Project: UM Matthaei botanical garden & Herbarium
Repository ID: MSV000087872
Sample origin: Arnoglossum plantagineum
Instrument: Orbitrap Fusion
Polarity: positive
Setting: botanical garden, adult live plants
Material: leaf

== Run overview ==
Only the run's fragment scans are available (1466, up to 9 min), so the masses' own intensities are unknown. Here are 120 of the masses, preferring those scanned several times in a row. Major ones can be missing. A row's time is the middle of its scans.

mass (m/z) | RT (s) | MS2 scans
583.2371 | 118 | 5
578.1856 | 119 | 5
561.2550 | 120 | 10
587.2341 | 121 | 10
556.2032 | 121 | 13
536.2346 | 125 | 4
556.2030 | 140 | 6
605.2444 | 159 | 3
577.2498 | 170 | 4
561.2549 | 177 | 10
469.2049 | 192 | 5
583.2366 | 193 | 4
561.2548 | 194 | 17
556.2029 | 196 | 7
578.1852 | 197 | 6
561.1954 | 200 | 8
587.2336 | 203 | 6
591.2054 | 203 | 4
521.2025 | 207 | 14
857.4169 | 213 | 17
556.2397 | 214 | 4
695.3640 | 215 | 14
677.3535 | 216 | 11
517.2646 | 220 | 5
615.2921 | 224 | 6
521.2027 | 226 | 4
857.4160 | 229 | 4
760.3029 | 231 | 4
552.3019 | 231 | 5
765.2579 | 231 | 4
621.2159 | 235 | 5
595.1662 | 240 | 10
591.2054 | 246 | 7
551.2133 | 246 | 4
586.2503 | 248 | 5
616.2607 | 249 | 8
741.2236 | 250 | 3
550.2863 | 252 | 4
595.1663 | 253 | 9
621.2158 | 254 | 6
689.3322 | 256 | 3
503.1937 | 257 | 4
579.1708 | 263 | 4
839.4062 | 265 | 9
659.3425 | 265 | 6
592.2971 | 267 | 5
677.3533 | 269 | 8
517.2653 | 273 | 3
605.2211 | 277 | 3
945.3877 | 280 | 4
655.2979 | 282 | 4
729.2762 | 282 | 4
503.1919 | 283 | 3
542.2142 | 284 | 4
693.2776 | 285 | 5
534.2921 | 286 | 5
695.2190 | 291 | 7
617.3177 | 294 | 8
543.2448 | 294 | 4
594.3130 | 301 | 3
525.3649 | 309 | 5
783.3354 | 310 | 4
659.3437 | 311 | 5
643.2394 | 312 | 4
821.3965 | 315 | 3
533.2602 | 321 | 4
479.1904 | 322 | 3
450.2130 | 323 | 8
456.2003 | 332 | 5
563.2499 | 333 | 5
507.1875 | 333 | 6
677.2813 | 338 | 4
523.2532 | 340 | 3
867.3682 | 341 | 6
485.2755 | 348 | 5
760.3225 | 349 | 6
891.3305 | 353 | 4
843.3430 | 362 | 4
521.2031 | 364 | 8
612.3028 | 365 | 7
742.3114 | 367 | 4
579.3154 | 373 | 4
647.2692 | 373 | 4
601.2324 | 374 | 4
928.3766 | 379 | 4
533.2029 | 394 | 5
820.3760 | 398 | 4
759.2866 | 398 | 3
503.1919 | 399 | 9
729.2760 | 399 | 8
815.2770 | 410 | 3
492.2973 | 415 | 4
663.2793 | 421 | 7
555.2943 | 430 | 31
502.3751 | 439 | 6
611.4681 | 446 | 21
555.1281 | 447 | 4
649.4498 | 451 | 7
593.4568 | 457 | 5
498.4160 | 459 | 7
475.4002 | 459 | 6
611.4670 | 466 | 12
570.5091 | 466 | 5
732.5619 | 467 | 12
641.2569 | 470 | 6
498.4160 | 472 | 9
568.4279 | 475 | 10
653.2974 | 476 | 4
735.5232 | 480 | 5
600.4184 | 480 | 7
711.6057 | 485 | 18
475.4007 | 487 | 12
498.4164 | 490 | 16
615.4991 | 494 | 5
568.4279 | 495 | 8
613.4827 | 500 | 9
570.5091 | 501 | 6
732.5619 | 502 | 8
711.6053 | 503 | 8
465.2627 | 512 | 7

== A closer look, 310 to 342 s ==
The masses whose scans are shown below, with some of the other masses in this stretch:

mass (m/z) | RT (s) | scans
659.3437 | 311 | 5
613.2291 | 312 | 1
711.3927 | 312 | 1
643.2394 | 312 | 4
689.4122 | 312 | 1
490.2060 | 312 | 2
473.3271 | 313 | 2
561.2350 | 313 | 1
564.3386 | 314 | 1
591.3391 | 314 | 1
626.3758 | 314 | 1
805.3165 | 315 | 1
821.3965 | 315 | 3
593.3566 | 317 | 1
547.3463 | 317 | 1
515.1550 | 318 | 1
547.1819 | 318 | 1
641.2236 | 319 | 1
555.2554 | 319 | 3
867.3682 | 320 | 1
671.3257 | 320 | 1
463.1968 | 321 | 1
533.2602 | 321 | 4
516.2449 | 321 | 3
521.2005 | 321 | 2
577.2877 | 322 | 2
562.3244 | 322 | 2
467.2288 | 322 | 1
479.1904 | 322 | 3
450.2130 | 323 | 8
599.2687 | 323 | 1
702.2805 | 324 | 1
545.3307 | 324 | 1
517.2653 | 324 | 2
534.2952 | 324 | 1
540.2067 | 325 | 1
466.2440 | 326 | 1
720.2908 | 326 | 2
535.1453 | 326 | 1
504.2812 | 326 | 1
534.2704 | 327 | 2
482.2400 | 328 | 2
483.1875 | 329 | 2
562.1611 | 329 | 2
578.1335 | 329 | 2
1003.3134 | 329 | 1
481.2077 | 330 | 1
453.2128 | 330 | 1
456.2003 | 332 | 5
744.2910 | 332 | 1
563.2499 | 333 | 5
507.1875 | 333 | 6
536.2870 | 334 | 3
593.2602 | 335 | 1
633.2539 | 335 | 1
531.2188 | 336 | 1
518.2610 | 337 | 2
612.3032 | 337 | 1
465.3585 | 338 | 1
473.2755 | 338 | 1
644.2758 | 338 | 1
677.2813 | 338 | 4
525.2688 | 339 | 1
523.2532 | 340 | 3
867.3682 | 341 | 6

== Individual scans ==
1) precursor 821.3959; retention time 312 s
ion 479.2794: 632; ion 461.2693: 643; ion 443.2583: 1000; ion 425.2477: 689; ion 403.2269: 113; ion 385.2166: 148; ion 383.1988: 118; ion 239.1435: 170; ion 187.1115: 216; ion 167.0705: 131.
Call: Best ion formula, uncertain: C42H61O16+.
Peak formulas, by exact mass:
  m/z 479.2794 C30H39O5+
  m/z 461.2693 C30H37O4+
  m/z 443.2583 C30H35O3+
  m/z 425.2477 C30H33O2+
  m/z 403.2269 C27H31O3+
  m/z 385.2166 C27H29O2+
  m/z 239.1435 C17H19O+
  m/z 187.1115 C13H15O+
  m/z 167.0705 C9H11O3+

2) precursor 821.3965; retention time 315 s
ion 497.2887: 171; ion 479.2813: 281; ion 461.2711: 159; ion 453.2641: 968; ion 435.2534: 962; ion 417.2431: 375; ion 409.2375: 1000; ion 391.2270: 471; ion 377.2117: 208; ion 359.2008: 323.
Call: Best ion formula, uncertain: C42H61O16+. This scan alone may not settle the call.
Peak formulas, by exact mass:
  m/z 497.2887 C30H41O6+
  m/z 479.2813 C30H39O5+
  m/z 461.2711 C30H37O4+
  m/z 453.2641 C28H37O5+
  m/z 435.2534 C28H35O4+
  m/z 417.2431 C28H33O3+
  m/z 409.2375 C26H33O4+
  m/z 391.2270 C26H31O3+
  m/z 377.2117 C25H29O3+
  m/z 359.2008 C25H27O2+

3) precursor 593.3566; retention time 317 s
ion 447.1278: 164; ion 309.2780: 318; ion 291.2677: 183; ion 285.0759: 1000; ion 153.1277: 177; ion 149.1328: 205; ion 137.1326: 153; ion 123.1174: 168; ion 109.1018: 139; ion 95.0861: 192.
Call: Best ion formula, uncertain: C29H53O12+. This scan alone may not settle the call.
Peak formulas, by exact mass:
  m/z 309.2780 C20H37O2+
  m/z 291.2677 C20H35O+
  m/z 285.0759 C16H13O5+
  m/z 153.1277 C10H17O+
  m/z 149.1328 C11H17+
  m/z 137.1326 C10H17+
  m/z 123.1174 C9H15+
  m/z 109.1018 C8H13+
  m/z 95.0861 C7H11+

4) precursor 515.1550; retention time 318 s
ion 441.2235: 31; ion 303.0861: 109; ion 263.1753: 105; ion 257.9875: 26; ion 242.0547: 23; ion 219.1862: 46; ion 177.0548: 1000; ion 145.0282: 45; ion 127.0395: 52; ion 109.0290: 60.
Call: Best ion formula, uncertain: C26H27O11+.
Peak formulas, by exact mass:
  m/z 303.0861 C16H15O6+
  m/z 177.0548 C10H9O3+
  m/z 145.0282 C9H5O2+
  m/z 127.0395 C6H7O3+
  m/z 109.0290 C6H5O2+
Ranked candidates for C26H28O12 [M+H-H2O]+:
  COc1cc(C=CC(=O)OC2C(O)C(O)C(O)C(OC(=O)C=Cc3ccc(O)c(OC)c3)C2O)ccc1O: 9%
  COc1cc(C=CC(=O)OC2C(O)C(O)C(OC(=O)C=Cc3ccc(O)c(OC)c3)C(O)C2O)ccc1O: 6%
  other: 85%

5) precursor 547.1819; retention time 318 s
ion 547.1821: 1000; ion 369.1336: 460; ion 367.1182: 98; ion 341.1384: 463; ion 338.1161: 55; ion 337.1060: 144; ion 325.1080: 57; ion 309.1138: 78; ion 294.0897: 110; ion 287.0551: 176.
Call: Best ion formula, uncertain: C27H31O12+.
Peak formulas, by exact mass:
  m/z 547.1821 C27H31O12+ (precursor)
  m/z 369.1336 C21H21O6+
  m/z 367.1182 C21H19O6+
  m/z 341.1384 C20H21O5+
  m/z 338.1161 C20H18O5+•
  m/z 337.1060 C20H17O5+
  m/z 325.1080 C19H17O5+
  m/z 309.1138 C19H17O4+
  m/z 294.0897 C18H14O4+•
  m/z 287.0551 C15H11O6+

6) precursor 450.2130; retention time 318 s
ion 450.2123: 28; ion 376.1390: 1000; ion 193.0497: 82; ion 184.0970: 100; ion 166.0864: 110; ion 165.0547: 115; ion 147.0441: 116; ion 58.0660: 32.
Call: Best ion formula, uncertain: C23H32NO8+.
Peak formulas, by exact mass:
  m/z 450.2123 C23H32NO8+ (precursor)
  m/z 376.1390 C19H22NO7+ (C4H10O lost)
  m/z 193.0497 C10H9O4+
  m/z 184.0970 C9H14NO3+
  m/z 166.0864 C9H12NO2+
  m/z 165.0547 C9H9O3+
  m/z 147.0441 C9H7O2+

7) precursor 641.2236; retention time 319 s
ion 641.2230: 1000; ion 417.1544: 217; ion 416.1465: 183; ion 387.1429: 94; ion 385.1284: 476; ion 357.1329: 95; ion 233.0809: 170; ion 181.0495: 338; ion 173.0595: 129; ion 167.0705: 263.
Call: Best ion formula, uncertain: C33H37O13+.
Peak formulas, by exact mass:
  m/z 641.2230 C33H37O13+ (precursor)
  m/z 417.1544 C22H25O8+
  m/z 416.1465 C22H24O8+•
  m/z 387.1429 C21H23O7+
  m/z 385.1284 C21H21O7+
  m/z 357.1329 C20H21O6+
  m/z 233.0809 C13H13O4+
  m/z 181.0495 C9H9O4+
  m/z 173.0595 C11H9O2+
  m/z 167.0705 C9H11O3+

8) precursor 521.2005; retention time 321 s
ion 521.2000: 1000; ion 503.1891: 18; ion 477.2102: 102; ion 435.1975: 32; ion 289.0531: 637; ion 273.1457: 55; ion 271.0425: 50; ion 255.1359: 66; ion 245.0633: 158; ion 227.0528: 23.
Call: C24H34NaO11+; most likely C24H34O11 as [M+Na]+. No structure assigned.
Peak formulas, by exact mass:
  m/z 521.2000 C24H34NaO11+ (precursor)
  m/z 477.2102 C23H34NaO9+ (CO2 lost)
  m/z 435.1975 C21H32NaO8+ (C3H2O3 lost)
  m/z 289.0531 C9H14NaO9+
  m/z 273.1457 C15H22NaO3+
  m/z 271.0425 C9H12NaO8+
  m/z 255.1359 C15H20NaO2+
  m/z 245.0633 C8H14NaO7+

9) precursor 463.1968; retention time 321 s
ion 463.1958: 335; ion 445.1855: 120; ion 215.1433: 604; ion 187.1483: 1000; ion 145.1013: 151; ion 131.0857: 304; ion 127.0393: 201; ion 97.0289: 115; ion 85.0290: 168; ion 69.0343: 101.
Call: Ion formula C24H31O9+; adduct and structure open. Class: Prenol lipids.
Peak formulas, by exact mass:
  m/z 463.1958 C24H31O9+ (precursor)
  m/z 445.1855 C24H29O8+ (H2O lost)
  m/z 215.1433 C15H19O+
  m/z 187.1483 C14H19+
  m/z 145.1013 C11H13+
  m/z 131.0857 C10H11+
  m/z 127.0393 C6H7O3+
  m/z 97.0289 C5H5O2+
  m/z 85.0290 C4H5O2+
  m/z 69.0343 C4H5O+

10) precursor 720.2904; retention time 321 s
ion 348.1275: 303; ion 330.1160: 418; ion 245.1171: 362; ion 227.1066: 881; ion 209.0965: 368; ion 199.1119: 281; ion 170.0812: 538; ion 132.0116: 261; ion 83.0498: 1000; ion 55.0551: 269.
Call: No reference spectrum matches. Formula: undetermined. Fragments with one fitting formula: 83.0498 C5H7O+, 55.0551 C4H7+.

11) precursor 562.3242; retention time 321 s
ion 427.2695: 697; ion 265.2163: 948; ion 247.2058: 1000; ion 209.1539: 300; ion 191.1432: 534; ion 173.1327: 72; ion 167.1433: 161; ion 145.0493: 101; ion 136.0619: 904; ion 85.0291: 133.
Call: Best ion formula, uncertain: C27H48NO11+. This scan alone may not settle the call.
Peak formulas, by exact mass:
  m/z 427.2695 C23H39O7+
  m/z 265.2163 C17H29O2+
  m/z 247.2058 C17H27O+
  m/z 209.1539 C13H21O2+
  m/z 191.1432 C13H19O+
  m/z 173.1327 C13H17+
  m/z 167.1433 C11H19O+
  m/z 145.0493 C6H9O4+
  m/z 85.0291 C4H5O2+

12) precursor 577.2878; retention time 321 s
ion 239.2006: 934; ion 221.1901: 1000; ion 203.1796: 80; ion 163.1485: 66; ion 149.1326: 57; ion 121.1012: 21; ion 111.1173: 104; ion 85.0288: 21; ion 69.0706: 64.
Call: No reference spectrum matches. Ranked ion formulas (unconfirmed): C27H45O13+, score 0.23. Fragments with one fitting formula: 163.1485 C12H19+, 149.1326 C11H17+, 111.1173 C8H15+, 69.0706 C5H9+.

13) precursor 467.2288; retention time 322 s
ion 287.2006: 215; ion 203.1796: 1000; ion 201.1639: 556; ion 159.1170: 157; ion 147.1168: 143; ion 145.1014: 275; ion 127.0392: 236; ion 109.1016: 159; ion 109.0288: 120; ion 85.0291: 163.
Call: Best ion formula, uncertain: C24H35O9+. Another ion of the same compound would help confirm this.
Peak formulas, by exact mass:
  m/z 287.2006 C19H27O2+
  m/z 203.1796 C15H23+
  m/z 201.1639 C15H21+
  m/z 159.1170 C12H15+
  m/z 147.1168 C11H15+
  m/z 145.1014 C11H13+
  m/z 127.0392 C6H7O3+
  m/z 109.1016 C8H13+
  m/z 109.0288 C6H5O2+
  m/z 85.0291 C4H5O2+

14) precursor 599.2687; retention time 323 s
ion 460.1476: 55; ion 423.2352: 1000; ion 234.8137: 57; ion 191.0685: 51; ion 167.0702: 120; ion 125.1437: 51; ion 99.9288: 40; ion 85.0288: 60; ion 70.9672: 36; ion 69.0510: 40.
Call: C27H44NaO13+; most likely C27H44O13 as [M+Na]+. No structure assigned. This scan alone may not settle the call.
Peak formulas, by exact mass:
  m/z 423.2352 C21H36NaO7+
  m/z 191.0685 C9H12NaO3+
  m/z 167.0702 C9H11O3+
  m/z 85.0288 C4H5O2+

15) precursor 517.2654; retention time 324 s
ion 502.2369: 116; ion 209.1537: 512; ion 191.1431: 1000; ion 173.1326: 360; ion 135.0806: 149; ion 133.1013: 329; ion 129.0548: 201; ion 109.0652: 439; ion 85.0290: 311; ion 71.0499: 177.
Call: C25H41O11+; most likely C25H40O11 as [M+H]+. No structure assigned. Class: Fatty Acyls.
Peak formulas, by exact mass:
  m/z 209.1537 C13H21O2+
  m/z 191.1431 C13H19O+
  m/z 173.1326 C13H17+
  m/z 135.0806 C9H11O+
  m/z 133.1013 C10H13+
  m/z 129.0548 C6H9O3+
  m/z 109.0652 C7H9O+
  m/z 85.0290 C4H5O2+
  m/z 71.0499 C4H7O+

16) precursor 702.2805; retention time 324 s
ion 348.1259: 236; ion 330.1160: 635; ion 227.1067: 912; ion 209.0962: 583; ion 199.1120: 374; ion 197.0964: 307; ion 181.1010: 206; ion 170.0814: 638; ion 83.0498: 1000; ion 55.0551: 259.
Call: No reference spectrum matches. Formula: undetermined. Fragments with one fitting formula: 170.0814 C8H12NO3+, 83.0498 C5H7O+, 55.0551 C4H7+.

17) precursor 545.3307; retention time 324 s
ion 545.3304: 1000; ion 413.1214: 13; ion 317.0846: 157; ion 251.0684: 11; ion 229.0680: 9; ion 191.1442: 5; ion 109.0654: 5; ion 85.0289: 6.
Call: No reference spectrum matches. Ranked ion formulas (unconfirmed): C26H50NaO10+, score 0.20.

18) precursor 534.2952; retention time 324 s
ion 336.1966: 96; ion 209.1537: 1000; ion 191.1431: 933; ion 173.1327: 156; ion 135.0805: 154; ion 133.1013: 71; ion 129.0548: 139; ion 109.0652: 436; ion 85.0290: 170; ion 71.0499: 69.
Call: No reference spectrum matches. Ranked ion formulas (unconfirmed): C29H45NO6P+, score 0.11. Fragments with one fitting formula: 173.1327 C13H17+, 135.0805 C9H11O+, 133.1013 C10H13+, 129.0548 C6H9O3+, 109.0652 C7H9O+, 85.0290 C4H5O2+, 71.0499 C4H7O+.

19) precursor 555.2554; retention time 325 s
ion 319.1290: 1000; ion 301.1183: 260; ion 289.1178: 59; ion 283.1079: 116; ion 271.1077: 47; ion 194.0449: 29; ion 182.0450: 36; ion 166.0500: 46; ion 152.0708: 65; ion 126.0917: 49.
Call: C26H39N2O11+; most likely C26H38N2O11 as [M+H]+. No structure assigned.
Peak formulas, by exact mass:
  m/z 319.1290 C16H19N2O5+
  m/z 301.1183 C16H17N2O4+
  m/z 289.1178 C15H17N2O4+
  m/z 283.1079 C16H15N2O3+
  m/z 271.1077 C15H15N2O3+
  m/z 166.0500 C8H8NO3+
  m/z 152.0708 C8H10NO2+
  m/z 126.0917 C7H12NO+

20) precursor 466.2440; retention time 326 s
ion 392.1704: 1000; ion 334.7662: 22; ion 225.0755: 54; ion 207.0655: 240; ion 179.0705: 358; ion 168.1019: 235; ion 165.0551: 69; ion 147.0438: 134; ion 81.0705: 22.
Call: Best ion formula, uncertain: C24H36NO8+. This scan alone may not settle the call.
Peak formulas, by exact mass:
  m/z 392.1704 C20H26NO7+ (C4H10O lost)
  m/z 225.0755 C11H13O5+
  m/z 207.0655 C11H11O4+
  m/z 179.0705 C10H11O3+
  m/z 168.1019 C9H14NO2+
  m/z 165.0551 C9H9O3+
  m/z 147.0438 C9H7O2+

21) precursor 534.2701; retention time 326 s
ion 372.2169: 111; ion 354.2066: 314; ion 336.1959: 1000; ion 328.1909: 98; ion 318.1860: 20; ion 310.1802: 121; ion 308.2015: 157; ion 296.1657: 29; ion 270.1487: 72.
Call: C28H40NO9+; most likely C28H39NO9 as [M+H]+. No structure assigned.
Peak formulas, by exact mass:
  m/z 372.2169 C22H30NO4+
  m/z 354.2066 C22H28NO3+
  m/z 336.1959 C22H26NO2+
  m/z 328.1909 C20H26NO3+
  m/z 310.1802 C20H24NO2+
  m/z 308.2015 C21H26NO+
  m/z 270.1487 C17H20NO2+

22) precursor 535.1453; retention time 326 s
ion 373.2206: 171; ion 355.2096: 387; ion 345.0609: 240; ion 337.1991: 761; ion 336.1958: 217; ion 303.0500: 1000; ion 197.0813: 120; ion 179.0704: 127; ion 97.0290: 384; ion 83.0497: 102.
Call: Ion formula C25H27O13+; adduct and structure open. Class: Flavonoids.
Peak formulas, by exact mass:
  m/z 345.0609 C17H13O8+
  m/z 303.0500 C15H11O7+
  m/z 197.0813 C10H13O4+
  m/z 179.0704 C10H11O3+
  m/z 97.0290 C5H5O2+
  m/z 83.0497 C5H7O+

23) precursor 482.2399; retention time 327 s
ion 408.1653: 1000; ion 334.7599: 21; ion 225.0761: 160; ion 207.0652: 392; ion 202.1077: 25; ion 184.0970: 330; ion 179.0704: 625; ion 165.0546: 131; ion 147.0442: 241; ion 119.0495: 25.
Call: Best ion formula, uncertain: C24H36NO9+. This scan alone may not settle the call.
Peak formulas, by exact mass:
  m/z 408.1653 C20H26NO8+ (C4H10O lost)
  m/z 225.0761 C11H13O5+
  m/z 207.0652 C11H11O4+
  m/z 184.0970 C9H14NO3+
  m/z 179.0704 C10H11O3+
  m/z 165.0546 C9H9O3+
  m/z 147.0442 C9H7O2+

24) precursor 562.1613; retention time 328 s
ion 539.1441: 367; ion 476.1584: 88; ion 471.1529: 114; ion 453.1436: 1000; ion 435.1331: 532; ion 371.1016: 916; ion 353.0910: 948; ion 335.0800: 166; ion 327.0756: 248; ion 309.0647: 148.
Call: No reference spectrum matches. Ranked ion formulas (unconfirmed): C23H32NO13S+, score 0.24.

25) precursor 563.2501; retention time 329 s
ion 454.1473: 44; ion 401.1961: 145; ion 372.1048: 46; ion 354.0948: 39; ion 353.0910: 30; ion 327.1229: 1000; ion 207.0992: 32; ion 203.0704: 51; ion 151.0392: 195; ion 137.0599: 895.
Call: Best ion formula, uncertain: C29H39O11+. This scan alone may not settle the call.
Peak formulas, by exact mass:
  m/z 401.1961 C23H29O6+
  m/z 327.1229 C19H19O5+
  m/z 203.0704 C12H11O3+
  m/z 151.0392 C8H7O3+
  m/z 137.0599 C8H9O2+

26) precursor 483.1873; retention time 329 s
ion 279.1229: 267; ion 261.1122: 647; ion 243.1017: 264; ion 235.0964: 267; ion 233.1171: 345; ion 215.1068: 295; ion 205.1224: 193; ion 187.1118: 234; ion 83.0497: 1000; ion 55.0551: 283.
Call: C23H31O11+; most likely C23H30O11 as [M+H]+. No structure assigned.
Peak formulas, by exact mass:
  m/z 279.1229 C15H19O5+
  m/z 261.1122 C15H17O4+
  m/z 243.1017 C15H15O3+
  m/z 235.0964 C13H15O4+
  m/z 233.1171 C14H17O3+
  m/z 215.1068 C14H15O2+
  m/z 205.1224 C13H17O2+
  m/z 187.1118 C13H15O+
  m/z 83.0497 C5H7O+
  m/z 55.0551 C4H7+

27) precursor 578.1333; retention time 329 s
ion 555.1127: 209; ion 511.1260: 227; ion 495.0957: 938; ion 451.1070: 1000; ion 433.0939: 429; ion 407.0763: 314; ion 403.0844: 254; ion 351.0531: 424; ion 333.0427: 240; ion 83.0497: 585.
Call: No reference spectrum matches. Ranked ion formulas (unconfirmed): C26H28NO12S+, score 0.15. Fragments with one fitting formula: 83.0497 C5H7O+.

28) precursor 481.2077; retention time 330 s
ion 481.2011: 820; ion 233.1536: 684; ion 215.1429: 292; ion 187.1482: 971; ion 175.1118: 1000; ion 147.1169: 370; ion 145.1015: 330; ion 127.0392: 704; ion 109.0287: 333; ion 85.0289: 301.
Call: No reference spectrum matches. Ranked ion formulas (unconfirmed): C24H33O10+, score 0.87; C25H29N4O6+, score 0.12. The first would be C24H32O10 as [M+H]+. Assuming C24H33O10+: assigned product ions: 233.1536 C15H21O2+, 215.1429 C15H19O+, 187.1482 C14H19+, 175.1118 C12H15O+, 147.1169 C11H15+, 145.1015 C11H13+, 127.0392 C6H7O3+, 109.0287 C6H5O2+, 85.0289 C4H5O2+.

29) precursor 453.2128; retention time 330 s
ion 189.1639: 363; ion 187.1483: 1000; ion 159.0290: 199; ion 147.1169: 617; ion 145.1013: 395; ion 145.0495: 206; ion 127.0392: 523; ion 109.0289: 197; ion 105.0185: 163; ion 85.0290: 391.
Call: Ion formula C23H33O9+; adduct and structure open.
Peak formulas, by exact mass:
  m/z 189.1639 C14H21+
  m/z 187.1483 C14H19+
  m/z 159.0290 C6H7O5+
  m/z 147.1169 C11H15+
  m/z 145.1013 C11H13+
  m/z 145.0495 C6H9O4+
  m/z 127.0392 C6H7O3+
  m/z 109.0289 C6H5O2+
  m/z 105.0185 C3H5O4+
  m/z 85.0290 C4H5O2+

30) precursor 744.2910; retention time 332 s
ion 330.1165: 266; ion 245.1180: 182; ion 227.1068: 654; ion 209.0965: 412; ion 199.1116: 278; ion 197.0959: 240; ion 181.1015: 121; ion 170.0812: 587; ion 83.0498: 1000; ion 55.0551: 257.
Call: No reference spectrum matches. Formula: undetermined. Fragments with one fitting formula: 83.0498 C5H7O+, 55.0551 C4H7+.

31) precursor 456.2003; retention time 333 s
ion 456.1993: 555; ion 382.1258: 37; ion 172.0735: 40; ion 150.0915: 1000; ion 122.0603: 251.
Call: Best ion formula, uncertain: C23H31NNaO7+. Another ion of the same compound would help confirm this.
Peak formulas, by exact mass:
  m/z 456.1993 C23H31NNaO7+ (precursor)
  m/z 150.0915 C9H12NO+
  m/z 122.0603 C7H8NO+

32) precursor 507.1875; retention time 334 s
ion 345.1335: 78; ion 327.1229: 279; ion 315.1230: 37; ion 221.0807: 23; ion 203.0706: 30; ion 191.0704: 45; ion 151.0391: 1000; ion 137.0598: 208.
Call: Ion formula C25H31O11+; adduct and structure open.
Peak formulas, by exact mass:
  m/z 345.1335 C19H21O6+
  m/z 327.1229 C19H19O5+
  m/z 191.0704 C11H11O3+
  m/z 151.0391 C8H7O3+
  m/z 137.0598 C8H9O2+

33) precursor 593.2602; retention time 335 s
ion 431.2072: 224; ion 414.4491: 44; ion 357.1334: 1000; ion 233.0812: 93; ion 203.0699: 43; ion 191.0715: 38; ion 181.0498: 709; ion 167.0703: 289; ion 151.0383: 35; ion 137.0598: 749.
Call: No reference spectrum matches. Ranked ion formulas (unconfirmed): C30H41O12+, score 0.78. Assuming C30H41O12+: assigned product ions: 431.2072 C24H31O7+, 357.1334 C20H21O6+, 233.0812 C13H13O4+, 203.0699 C12H11O3+, 181.0498 C9H9O4+, 167.0703 C9H11O3+, 137.0598 C8H9O2+. Precursor loses C6H10O5 to 431.2072.

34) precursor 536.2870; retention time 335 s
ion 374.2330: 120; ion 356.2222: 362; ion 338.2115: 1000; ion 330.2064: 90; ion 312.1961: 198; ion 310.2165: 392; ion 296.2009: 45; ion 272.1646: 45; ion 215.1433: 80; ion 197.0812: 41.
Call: C28H42NO9+; most likely C28H41NO9 as [M+H]+. No structure assigned.
Peak formulas, by exact mass:
  m/z 374.2330 C22H32NO4+
  m/z 356.2222 C22H30NO3+
  m/z 338.2115 C22H28NO2+
  m/z 330.2064 C20H28NO3+
  m/z 312.1961 C20H26NO2+
  m/z 310.2165 C21H28NO+
  m/z 296.2009 C20H26NO+
  m/z 272.1646 C17H22NO2+
  m/z 215.1433 C15H19O+
  m/z 197.0812 C10H13O4+

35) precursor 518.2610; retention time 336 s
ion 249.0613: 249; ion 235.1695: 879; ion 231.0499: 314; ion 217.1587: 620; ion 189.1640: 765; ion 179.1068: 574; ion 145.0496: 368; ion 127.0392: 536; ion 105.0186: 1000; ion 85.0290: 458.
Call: Best ion formula, uncertain: C24H40NO11+.
Peak formulas, by exact mass:
  m/z 249.0613 C9H13O8+
  m/z 235.1695 C15H23O2+
  m/z 231.0499 C9H11O7+
  m/z 217.1587 C15H21O+
  m/z 189.1640 C14H21+
  m/z 179.1068 C11H15O2+
  m/z 145.0496 C6H9O4+
  m/z 127.0392 C6H7O3+
  m/z 105.0186 C3H5O4+
  m/z 85.0290 C4H5O2+

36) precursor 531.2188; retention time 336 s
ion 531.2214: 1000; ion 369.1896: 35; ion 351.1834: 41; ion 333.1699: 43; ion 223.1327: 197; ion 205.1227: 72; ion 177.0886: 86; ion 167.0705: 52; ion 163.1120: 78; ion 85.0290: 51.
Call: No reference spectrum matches. Formula: undetermined. Fragments with one fitting formula: 163.1120 C11H15O+, 85.0290 C4H5O2+.

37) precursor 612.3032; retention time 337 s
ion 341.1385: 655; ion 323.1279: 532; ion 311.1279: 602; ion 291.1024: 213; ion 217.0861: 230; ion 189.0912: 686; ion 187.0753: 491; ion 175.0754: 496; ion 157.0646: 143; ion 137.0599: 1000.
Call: C30H46NO12+; most likely C30H42O12 as [M+NH4]+. No structure assigned.
Peak formulas, by exact mass:
  m/z 323.1279 C20H19O4+
  m/z 311.1279 C19H19O4+
  m/z 291.1024 C19H15O3+
  m/z 217.0861 C13H13O3+
  m/z 189.0912 C12H13O2+
  m/z 187.0753 C12H11O2+
  m/z 175.0754 C11H11O2+
  m/z 157.0646 C11H9O+
  m/z 137.0599 C8H9O2+
Ranked candidates for C30H42O12 [M+NH4]+:
  CCCCOC(c1ccc(O)c(OC)c1)C1COC(c2ccc(O)c(OC)c2)C1COC1OC(CO)C(O)C(O)C1O: 34%
  CCCCOC(c1ccc(O)c(OC)c1)C1COC(c2ccc(OC3OC(CO)C(O)C(O)C3O)c(OC)c2)C1CO (in silico): 5%
  other: 61%

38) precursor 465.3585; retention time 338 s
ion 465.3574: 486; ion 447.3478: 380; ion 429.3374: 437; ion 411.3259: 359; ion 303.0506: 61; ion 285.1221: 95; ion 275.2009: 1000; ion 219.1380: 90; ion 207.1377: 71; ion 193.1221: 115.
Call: Best ion formula, uncertain: C28H49O5+.
Peak formulas, by exact mass:
  m/z 465.3574 C28H49O5+ (precursor)
  m/z 447.3478 C28H47O4+ (H2O lost)
  m/z 429.3374 C28H45O3+ (2 H2O lost)
  m/z 411.3259 C28H43O2+ (3 H2O lost)
  m/z 275.2009 C18H27O2+
  m/z 219.1380 C14H19O2+
  m/z 207.1377 C13H19O2+
  m/z 193.1221 C12H17O2+

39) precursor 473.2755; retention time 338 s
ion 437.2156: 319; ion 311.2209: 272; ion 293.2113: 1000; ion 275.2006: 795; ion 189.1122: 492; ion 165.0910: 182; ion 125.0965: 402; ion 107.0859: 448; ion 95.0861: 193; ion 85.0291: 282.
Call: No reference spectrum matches. Ranked ion formulas (unconfirmed): C24H41O9+, score 0.54. Assuming C24H41O9+: fragment formulas: 311.2209 C18H31O4+, 293.2113 C18H29O3+, 275.2006 C18H27O2+, 189.1122 C9H17O4+, 165.0910 C10H13O2+, 125.0965 C8H13O+, 107.0859 C8H11+, 95.0861 C7H11+, 85.0291 C4H5O2+. Precursor loses C6H12O6 to 293.2113.

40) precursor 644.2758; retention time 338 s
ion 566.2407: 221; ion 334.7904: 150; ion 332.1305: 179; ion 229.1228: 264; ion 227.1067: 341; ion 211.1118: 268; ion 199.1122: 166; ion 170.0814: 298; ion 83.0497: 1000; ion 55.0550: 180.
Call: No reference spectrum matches. Formula: undetermined. Fragments with one fitting formula: 170.0814 C8H12NO3+, 83.0497 C5H7O+, 55.0550 C4H7+.

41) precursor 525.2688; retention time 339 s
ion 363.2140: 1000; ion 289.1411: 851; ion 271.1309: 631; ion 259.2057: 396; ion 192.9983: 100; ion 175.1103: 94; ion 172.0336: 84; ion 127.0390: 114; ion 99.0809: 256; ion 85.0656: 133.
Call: Best ion formula, uncertain: C27H41O10+. This scan alone may not settle the call.

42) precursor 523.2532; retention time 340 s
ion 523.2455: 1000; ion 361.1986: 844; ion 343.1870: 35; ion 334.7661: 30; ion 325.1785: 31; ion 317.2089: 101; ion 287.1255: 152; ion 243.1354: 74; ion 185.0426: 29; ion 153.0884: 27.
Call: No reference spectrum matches. Ranked ion formulas (unconfirmed): C25H40NaO10+, score 0.13.

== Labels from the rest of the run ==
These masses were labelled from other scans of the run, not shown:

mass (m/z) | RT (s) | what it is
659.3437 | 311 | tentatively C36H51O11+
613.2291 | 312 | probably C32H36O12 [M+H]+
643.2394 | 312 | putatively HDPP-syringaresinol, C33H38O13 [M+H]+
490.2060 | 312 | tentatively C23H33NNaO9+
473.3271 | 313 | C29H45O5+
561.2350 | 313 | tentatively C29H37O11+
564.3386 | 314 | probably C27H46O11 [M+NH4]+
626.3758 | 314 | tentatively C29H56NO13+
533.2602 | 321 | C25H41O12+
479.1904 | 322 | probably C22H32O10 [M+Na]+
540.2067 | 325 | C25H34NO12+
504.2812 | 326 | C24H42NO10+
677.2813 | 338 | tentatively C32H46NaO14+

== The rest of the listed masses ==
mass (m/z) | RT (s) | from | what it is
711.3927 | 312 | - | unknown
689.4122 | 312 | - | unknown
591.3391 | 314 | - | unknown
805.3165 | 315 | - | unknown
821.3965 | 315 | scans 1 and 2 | tentatively C42H61O16+
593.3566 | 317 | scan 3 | tentatively C29H53O12+
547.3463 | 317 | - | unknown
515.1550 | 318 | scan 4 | tentatively C26H27O11+
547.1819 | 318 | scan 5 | tentatively C27H31O12+
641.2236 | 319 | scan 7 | tentatively C33H37O13+
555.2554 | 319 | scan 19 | probably C26H38N2O11 [M+H]+
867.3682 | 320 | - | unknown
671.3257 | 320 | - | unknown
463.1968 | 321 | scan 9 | C24H31O9+
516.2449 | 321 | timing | probably [M+NH4]+ of the molecule that gives 521.2005 (C24H34O11)
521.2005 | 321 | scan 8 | probably C24H34O11 [M+Na]+
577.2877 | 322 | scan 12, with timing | probably [M+H]+ of the molecule that gives 599.2687 (C27H44O13)
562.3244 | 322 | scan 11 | tentatively C27H48NO11+
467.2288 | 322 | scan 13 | tentatively C24H35O9+
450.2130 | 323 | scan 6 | tentatively C23H32NO8+
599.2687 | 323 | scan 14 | probably C27H44O13 [M+Na]+
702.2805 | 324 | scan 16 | unknown
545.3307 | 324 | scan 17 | unknown
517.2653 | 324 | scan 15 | probably C25H40O11 [M+H]+
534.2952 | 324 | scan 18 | unknown
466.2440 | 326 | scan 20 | tentatively C24H36NO8+
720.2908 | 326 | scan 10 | unknown
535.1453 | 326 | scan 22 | C25H27O13+
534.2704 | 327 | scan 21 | probably C28H39NO9 [M+H]+
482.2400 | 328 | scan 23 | tentatively C24H36NO9+
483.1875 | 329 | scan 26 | probably C23H30O11 [M+H]+
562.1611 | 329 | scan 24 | unknown
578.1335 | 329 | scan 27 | unknown
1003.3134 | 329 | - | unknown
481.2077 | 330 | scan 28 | unknown
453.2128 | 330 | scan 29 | C23H33O9+
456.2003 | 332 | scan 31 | tentatively C23H31NNaO7+
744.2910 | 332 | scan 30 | unknown
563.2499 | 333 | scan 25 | tentatively C29H39O11+
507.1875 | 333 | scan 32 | C25H31O11+
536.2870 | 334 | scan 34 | probably C28H41NO9 [M+H]+
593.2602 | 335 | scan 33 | unknown
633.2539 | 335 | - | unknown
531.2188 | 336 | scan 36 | unknown
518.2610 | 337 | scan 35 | tentatively C24H40NO11+
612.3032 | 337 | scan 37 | probably C30H42O12 [M+NH4]+
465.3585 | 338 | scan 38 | tentatively C28H49O5+
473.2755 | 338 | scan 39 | unknown
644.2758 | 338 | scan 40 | unknown
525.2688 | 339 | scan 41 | tentatively C27H41O10+
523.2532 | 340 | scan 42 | unknown
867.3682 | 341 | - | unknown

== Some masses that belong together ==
- At 321 s, 2 masses probably come from one molecule, C24H34O11: 521.2005 [M+Na]+ and 516.2449 [M+NH4]+.
- At 323 s, 2 masses probably come from one molecule, C27H44O13: 599.2687 [M+Na]+ and 577.2877 [M+H]+.